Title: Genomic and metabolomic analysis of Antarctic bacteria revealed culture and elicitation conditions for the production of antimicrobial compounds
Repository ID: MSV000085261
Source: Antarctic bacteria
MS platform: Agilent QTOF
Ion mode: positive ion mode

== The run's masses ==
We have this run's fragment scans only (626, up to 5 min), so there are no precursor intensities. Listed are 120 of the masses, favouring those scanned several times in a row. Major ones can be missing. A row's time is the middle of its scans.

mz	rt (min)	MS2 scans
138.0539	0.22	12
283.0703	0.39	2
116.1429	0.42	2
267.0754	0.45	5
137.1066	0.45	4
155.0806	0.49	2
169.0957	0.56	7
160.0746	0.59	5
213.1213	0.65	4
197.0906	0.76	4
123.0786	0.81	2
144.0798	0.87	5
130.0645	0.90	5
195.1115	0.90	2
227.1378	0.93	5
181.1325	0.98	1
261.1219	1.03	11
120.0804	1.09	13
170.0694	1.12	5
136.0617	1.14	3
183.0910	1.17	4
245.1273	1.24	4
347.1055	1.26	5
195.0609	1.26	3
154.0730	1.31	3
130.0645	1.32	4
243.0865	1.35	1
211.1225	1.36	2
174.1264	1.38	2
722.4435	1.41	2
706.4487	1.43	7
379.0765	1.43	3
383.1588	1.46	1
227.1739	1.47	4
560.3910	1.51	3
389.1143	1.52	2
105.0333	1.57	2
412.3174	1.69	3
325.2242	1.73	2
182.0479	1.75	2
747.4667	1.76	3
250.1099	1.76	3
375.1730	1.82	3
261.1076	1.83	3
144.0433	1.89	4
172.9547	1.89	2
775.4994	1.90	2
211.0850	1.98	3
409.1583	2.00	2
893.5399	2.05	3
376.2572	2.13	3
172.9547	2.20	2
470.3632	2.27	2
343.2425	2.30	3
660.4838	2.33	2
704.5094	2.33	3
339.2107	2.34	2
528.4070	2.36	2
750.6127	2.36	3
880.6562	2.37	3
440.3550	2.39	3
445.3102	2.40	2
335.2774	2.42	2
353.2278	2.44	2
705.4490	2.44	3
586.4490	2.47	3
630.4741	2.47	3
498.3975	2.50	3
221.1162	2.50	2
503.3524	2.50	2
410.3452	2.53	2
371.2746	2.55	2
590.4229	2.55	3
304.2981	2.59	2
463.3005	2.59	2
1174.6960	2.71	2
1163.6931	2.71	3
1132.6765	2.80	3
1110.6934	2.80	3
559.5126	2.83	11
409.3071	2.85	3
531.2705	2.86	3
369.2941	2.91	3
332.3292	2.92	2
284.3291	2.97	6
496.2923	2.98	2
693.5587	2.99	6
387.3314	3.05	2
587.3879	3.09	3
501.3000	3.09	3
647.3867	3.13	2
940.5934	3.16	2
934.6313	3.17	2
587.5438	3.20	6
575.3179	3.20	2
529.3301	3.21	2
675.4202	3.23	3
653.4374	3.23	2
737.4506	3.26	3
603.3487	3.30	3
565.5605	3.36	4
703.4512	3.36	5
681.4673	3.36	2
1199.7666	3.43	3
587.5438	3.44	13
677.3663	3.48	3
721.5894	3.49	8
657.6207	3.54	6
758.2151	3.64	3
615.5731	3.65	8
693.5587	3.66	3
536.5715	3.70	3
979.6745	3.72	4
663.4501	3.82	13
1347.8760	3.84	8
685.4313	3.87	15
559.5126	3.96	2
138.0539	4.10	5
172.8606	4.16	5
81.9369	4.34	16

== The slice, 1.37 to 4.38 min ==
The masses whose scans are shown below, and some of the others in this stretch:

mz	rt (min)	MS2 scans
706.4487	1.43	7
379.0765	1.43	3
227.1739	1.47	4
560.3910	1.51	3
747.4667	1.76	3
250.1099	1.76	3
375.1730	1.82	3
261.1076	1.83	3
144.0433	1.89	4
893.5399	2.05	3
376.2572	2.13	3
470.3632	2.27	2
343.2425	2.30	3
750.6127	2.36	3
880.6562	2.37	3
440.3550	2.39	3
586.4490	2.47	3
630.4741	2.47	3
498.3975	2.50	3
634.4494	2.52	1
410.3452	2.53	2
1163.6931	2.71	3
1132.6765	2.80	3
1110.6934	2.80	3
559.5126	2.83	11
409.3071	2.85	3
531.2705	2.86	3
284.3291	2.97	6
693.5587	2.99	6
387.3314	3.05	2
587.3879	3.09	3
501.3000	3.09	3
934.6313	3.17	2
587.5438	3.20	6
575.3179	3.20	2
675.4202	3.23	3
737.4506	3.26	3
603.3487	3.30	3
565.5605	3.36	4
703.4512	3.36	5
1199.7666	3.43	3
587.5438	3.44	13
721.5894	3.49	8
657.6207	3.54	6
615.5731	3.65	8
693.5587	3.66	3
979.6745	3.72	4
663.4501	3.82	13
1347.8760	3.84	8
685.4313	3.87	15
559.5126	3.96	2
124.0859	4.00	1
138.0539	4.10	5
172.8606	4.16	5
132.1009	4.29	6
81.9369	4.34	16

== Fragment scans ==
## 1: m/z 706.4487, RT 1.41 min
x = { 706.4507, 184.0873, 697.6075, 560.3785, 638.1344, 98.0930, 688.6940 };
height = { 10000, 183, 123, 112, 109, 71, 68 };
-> Best ion formula, uncertain: C39H64NO10+. A better scan would help confirm this.

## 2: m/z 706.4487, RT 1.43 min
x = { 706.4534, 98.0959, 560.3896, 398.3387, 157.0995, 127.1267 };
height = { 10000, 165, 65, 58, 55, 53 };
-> [M+H]+ of C39H63NO10; probably beta-Chaconine, CC1CCC2C(C)C3C(CC4C5CC=C6CC(OC7OC(CO)C(O)C(O)C7OC7OC(C)C(O)C(O)C7O)CCC6(C)C5CCC43C)N2C1 or a near isomer. (p = 0.83). Class: Steroids and steroid derivatives.
Fragment ions:
98.0959 = C6H12N+
157.0995 = C12H13+
398.3387 = C27H44NO+
560.3896 = C33H54NO6+ loss of C6H10O4
706.4534 = C39H64NO10+ (precursor)
Possible structures for C39H63NO10 [M+H]+ (probability):
beta-Chaconine, CC1CCC2C(C)C3C(CC4C5CC=C6CC(OC7OC(CO)C(O)C(O)C7OC7OC(C)C(O)C(O)C7O)CCC6(C)C5CCC43C)N2C1 0.27
CC1CCC(C(C)C2(C)CCC3C2=CCC2C3CC=C3CC(OC4OC(CO)C(O)C(O)C4OC4OC(C)C(O)C(O)C4O)CCC32C)NC1 0.12
beta2-Chaconine, CC1CCC2C(C)C3C(CC4C5CC=C6CC(OC7OC(CO)C(OC8OC(C)C(O)C(O)C8O)C(O)C7O)CCC6(C)C5CCC43C)N2C1 0.09
something else 0.52

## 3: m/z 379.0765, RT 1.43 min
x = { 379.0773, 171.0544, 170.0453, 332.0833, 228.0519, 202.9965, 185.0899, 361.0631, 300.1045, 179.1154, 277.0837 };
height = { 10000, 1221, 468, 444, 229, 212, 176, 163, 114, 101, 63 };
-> Tentative formulas, best first: C17H19N2O4S2+ 0.37.

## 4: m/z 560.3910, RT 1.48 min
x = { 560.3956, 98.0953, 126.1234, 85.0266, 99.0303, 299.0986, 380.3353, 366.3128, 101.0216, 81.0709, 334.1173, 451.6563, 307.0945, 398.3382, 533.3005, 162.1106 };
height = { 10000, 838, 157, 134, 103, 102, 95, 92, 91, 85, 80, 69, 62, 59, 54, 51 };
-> Ion formula C33H54NO6+; adduct and structure open. (p = 0.97). Class: Steroids and steroid derivatives.
Fragment ions:
81.0709 = C6H9+
85.0266 = C4H5O2+
98.0953 = C6H12N+
101.0216 = C4H5O3+
162.1106 = C7H16NO3+
366.3128 = C26H40N+ loss of C7H14O6
398.3382 = C27H44NO+ loss of C6H10O5
560.3956 = C33H54NO6+ (precursor)

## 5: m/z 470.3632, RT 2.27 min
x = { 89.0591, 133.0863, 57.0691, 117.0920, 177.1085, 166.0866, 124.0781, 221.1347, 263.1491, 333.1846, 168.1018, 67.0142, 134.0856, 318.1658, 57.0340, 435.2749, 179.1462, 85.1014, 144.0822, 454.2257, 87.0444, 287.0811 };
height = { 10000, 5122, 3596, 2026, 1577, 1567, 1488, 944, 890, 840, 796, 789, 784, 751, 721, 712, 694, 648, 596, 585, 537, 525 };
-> Tentatively CCCCCCCCCOCCOCCOCCOCCOCCOCCOCCO (C23H48O8, [M+NH4]+). A better scan would help confirm this. (p = 0.50).
Fragment ions:
57.0340 = C3H5O+
57.0691 = C4H9+
85.1014 = C6H13+
87.0444 = C4H7O2+
89.0591 = C4H9O2+
117.0920 = C6H13O2+
133.0863 = C6H13O3+
166.0866 = C9H12NO2+
168.1018 = C9H14NO2+
Possible structures for C23H48O8 [M+NH4]+ (probability):
CCCCCCCCCOCCOCCOCCOCCOCCOCCOCCO 0.50
something else 0.50

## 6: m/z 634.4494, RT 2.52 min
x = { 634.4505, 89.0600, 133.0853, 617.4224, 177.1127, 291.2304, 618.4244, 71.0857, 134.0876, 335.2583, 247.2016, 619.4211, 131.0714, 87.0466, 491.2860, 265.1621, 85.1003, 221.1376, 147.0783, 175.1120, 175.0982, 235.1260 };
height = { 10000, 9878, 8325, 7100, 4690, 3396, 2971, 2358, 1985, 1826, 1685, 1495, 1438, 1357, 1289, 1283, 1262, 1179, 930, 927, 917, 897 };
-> Ion formula C33H64NO10+; adduct and structure open. (p = 1.00). Class: Phenol ethers.
Fragment ions:
71.0857 = C5H11+
85.1003 = C6H13+
89.0600 = C4H9O2+
131.0714 = C6H11O3+
133.0853 = C6H13O3+
147.0783 = C10H11O+
175.1120 = C12H15O+
177.1127 = C8H17O4+
221.1376 = C10H21O5+
265.1621 = C12H25O6+
291.2304 = C19H31O2+
335.2583 = C21H35O3+
491.2860 = C24H43O10+ loss of C9H21N
617.4224 = C33H61O10+ loss of NH3
634.4505 = C33H64NO10+ (precursor)

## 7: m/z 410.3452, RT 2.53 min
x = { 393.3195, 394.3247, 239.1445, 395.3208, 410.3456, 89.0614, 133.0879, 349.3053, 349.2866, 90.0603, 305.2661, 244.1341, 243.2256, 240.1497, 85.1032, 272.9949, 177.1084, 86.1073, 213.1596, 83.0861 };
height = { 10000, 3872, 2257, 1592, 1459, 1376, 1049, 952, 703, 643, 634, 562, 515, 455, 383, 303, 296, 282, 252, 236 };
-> Ion formula C21H48NO6+; adduct and structure open. Another ion of the same compound would help confirm this. (p = 0.93).
Fragment ions:
305.2661 = C17H37O4+ loss of C4H11NO2
393.3195 = C21H45O6+ loss of NH3
410.3456 = C21H48NO6+ (precursor)

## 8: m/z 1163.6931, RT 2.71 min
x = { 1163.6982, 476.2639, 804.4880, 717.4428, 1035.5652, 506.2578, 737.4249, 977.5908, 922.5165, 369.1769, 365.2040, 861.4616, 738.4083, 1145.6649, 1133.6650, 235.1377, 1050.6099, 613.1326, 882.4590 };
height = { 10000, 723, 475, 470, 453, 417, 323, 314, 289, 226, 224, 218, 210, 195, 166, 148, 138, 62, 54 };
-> Best ion formula, uncertain: C60H92N12NaO10+. Another ion of the same compound would help confirm this. (p = 0.84)

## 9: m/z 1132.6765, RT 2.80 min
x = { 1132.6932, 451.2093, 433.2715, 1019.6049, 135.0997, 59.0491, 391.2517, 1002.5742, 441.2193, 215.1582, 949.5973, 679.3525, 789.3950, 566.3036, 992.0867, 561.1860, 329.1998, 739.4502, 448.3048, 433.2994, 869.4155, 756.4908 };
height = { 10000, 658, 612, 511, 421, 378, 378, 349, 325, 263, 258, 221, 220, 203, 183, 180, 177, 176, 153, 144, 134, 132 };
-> Low-mass fragments fit 135.0997 C6H15O3+, 59.0491 C3H7O+.

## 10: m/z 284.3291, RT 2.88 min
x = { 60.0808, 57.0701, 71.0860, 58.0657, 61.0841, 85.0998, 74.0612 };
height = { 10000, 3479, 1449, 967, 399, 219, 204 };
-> C19H42N+; most likely C19H42N as [M]+. No structure assigned. (p = 1.00). Class: Organonitrogen compounds.
Fragment ions:
57.0701 = C4H9+
58.0657 = C3H8N+
60.0808 = C3H10N+
71.0860 = C5H11+
Possible structures for C19H42N [M]+ (probability):
cetrimonium, CCCCCCCCCCCCCCCC[N+](C)(C)C 0.18
something else 0.82

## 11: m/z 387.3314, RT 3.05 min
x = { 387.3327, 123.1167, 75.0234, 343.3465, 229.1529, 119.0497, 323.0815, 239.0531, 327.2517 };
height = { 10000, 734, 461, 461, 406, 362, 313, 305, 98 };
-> Ion formula C23H44N2NaO+; adduct and structure open. Another ion of the same compound would help confirm this. (p = 0.94).
Fragment ions:
119.0497 = C8H7O+
123.1167 = C9H15+
387.3327 = C23H44N2NaO+ (precursor)

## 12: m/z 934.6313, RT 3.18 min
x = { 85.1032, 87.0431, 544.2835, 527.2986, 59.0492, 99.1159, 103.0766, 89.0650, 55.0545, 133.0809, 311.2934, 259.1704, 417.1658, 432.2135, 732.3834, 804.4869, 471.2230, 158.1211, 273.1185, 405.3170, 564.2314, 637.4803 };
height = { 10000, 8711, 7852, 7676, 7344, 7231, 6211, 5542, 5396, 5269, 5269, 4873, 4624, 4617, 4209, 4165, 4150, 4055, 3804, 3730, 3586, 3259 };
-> Low-mass fragments fit 103.0766 C5H11O2+, 99.1159 C7H15+, 87.0431 C4H7O2+, 59.0492 C3H7O+, 55.0545 C4H7+.

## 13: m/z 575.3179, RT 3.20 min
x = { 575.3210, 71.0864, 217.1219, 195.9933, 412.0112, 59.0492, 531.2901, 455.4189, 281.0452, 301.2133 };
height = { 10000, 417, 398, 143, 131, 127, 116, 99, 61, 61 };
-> Low-mass fragments fit 71.0864 C5H11+, 59.0492 C3H7O+. Tentative formulas, best first: C25H52O12P+ 0.19.

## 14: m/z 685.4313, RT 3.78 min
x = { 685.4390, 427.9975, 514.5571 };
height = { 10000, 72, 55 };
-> Ion formula C42H63NaO4P+; adduct and structure open. Another ion of the same compound would help confirm this.

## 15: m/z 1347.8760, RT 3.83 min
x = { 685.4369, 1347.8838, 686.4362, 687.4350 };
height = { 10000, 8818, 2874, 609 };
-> Ion formula C84H126NaO8P2+; adduct and structure open. Another ion of the same compound would help confirm this. Some main peaks are unassigned, so the spectrum may be mixed.

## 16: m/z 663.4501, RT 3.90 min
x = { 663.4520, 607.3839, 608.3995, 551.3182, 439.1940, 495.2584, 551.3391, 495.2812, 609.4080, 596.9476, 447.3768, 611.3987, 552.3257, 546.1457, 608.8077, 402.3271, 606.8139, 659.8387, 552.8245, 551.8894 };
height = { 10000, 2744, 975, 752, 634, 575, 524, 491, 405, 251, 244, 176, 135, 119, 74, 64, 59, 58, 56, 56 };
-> C42H64O4P+; most likely C42H63O4P as [M+H]+. No structure assigned. (p = 0.89).
Fragment ions:
607.3839 = C38H56O4P+ loss of C4H8
609.4080 = C38H58O4P+ loss of C4H6
663.4520 = C42H64O4P+ (precursor)
Possible structures for C42H63O4P [M+H]+ (probability):
Tris(2,4-di-tert-butylphenyl)phosphate, CC(C)(C)c1ccc(OP(=O)(Oc2ccc(C(C)(C)C)cc2C(C)(C)C)Oc2ccc(C(C)(C)C)cc2C(C)(C)C)c(C(C)(C)C)c1 0.25
tris(3,5-dibutylphenyl) phosphate, CCCCc1cc(CCCC)cc(OP(=O)(Oc2cc(CCCC)cc(CCCC)c2)Oc2cc(CCCC)cc(CCCC)c2)c1 0.04
CC(C)(C)c1cc(OP(=O)(Oc2ccc(C(C)(C)C)cc2C(C)(C)C)Oc2ccc(C(C)(C)C)cc2C(C)(C)C)cc(C(C)(C)C)c1 0.03
something else 0.68

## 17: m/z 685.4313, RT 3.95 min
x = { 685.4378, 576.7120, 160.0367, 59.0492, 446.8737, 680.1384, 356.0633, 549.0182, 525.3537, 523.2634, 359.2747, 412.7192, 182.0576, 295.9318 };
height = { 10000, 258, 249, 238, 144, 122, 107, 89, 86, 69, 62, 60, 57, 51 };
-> Comes out with scan 16, and together they fit one molecule, C42H63O4P, as [M+H]+ there and [M+Na]+ here. That would make the ion C42H63NaO4P+.

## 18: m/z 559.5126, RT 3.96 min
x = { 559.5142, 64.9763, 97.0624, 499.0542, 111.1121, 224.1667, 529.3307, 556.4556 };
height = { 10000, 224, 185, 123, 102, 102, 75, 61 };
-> Ion formula C34H68N2NaO2+; adduct and structure open. Another ion of the same compound would help confirm this.

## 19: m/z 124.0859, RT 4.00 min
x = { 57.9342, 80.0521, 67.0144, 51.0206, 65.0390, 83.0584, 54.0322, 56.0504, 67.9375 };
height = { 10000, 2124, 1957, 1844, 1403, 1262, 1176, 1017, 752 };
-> Ion formula C6H10N3+; adduct and structure open. A better scan would help confirm this. Some main peaks are unassigned, so the spectrum may be mixed.

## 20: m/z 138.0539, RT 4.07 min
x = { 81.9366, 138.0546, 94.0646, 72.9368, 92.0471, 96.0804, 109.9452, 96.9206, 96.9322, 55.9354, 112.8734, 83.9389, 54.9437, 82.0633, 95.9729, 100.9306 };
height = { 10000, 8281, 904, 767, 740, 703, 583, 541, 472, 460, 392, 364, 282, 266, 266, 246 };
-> Ion formula C7H8NO2+; adduct and structure open. A better scan would help confirm this. Some main peaks are unassigned, so the spectrum may be mixed.

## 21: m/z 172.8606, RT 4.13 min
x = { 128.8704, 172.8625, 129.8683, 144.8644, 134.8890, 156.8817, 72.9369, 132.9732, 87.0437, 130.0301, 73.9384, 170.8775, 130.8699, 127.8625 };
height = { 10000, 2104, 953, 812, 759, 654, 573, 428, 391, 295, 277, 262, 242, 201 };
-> Reads as inorganic or metal-containing ion. (p = 0.80)

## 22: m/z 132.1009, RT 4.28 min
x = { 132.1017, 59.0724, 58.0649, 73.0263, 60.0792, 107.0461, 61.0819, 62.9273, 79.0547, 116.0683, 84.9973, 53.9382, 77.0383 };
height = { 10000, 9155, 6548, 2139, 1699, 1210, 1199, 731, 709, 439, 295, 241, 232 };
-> [M+H]+ of C6H13NO2; probably Beta-alanine betaine, C[N+](C)(C)CCC(=O)[O-] or a near isomer. (p = 0.72). Class: Organonitrogen compounds. A better scan would help confirm this.
Fragment ions:
58.0649 = C3H8N+ dimethyliminium
60.0792 = C3H10N+ protonated trimethylamine
79.0547 = C6H7+ loss of 2 H2O + NH3
132.1017 = C6H14NO2+ (precursor)

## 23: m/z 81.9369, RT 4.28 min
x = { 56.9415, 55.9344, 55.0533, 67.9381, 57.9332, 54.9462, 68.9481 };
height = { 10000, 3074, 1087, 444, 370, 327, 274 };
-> Reads as inorganic or metal-containing ion. (p = 0.80)

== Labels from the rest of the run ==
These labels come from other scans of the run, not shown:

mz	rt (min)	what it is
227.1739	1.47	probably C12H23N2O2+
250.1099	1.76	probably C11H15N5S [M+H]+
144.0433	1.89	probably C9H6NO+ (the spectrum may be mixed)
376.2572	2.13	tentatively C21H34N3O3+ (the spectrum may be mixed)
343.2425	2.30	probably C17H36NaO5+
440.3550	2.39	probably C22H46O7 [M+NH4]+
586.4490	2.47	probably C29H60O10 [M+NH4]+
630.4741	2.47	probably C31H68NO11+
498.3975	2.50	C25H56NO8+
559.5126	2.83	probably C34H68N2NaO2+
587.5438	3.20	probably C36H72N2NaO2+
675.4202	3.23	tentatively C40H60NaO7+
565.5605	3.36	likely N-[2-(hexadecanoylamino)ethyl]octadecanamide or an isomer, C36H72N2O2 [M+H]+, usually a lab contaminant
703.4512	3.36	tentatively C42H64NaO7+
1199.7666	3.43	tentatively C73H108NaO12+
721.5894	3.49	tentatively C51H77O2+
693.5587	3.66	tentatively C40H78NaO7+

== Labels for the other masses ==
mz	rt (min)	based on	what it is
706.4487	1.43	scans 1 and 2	likely beta-Chaconine or an isomer, C39H63NO10 [M+H]+
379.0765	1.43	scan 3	not assigned
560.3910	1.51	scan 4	C33H54NO6+
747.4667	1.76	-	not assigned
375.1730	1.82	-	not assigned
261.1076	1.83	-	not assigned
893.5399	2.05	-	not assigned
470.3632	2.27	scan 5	tentatively CCCCCCCCCOCCOCCOCCOCCOCCOCCOCCO, C23H48O8 [M+NH4]+, usually a lab contaminant
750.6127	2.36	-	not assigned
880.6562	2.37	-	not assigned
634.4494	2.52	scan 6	C33H64NO10+
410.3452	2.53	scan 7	probably C21H48NO6+
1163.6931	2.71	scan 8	tentatively C60H92N12NaO10+
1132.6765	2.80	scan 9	not assigned
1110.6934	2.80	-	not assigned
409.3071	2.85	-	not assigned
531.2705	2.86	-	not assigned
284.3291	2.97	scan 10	probably C19H42N [M]+
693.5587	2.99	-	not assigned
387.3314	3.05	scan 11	probably C23H44N2NaO+
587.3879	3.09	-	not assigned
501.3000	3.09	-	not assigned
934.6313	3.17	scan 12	not assigned
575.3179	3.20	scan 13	not assigned
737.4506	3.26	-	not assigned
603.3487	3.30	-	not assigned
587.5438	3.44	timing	probably [M+Na]+ of the molecule that gives 565.5605 (likely N-[2-(hexadecanoylamino)ethyl]octadecanamide or an isomer), usually a lab contaminant
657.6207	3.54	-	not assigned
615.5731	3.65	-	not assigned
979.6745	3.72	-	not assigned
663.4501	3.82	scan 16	probably C42H63O4P [M+H]+
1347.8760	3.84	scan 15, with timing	probably [2M+Na]+ of the molecule that gives 663.4501 (C42H63O4P)
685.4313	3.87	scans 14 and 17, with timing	probably [M+Na]+ of the molecule that gives 663.4501 (C42H63O4P)
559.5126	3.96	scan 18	probably C34H68N2NaO2+
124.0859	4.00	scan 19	probably C6H10N3+ (the spectrum may be mixed)
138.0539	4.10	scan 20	probably C7H8NO2+ (the spectrum may be mixed)
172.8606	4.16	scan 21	probably an inorganic or metal-containing ion
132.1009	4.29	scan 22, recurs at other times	likely Beta-alanine betaine or an isomer, C6H13NO2 [M+H]+ (perhaps background, or a peak's tail)
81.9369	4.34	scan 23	probably an inorganic or metal-containing ion

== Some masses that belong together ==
- At 3.36 min, 2 masses probably come from one molecule, likely N-[2-(hexadecanoylamino)ethyl]octadecanamide or an isomer (C36H72N2O2), usually a lab contaminant: 565.5605 [M+H]+ and 587.5438 [M+Na]+.
- At 3.82 min, 3 masses probably come from one molecule, C42H63O4P: 663.4501 [M+H]+, 685.4313 [M+Na]+ and 1347.8760 [2M+Na]+.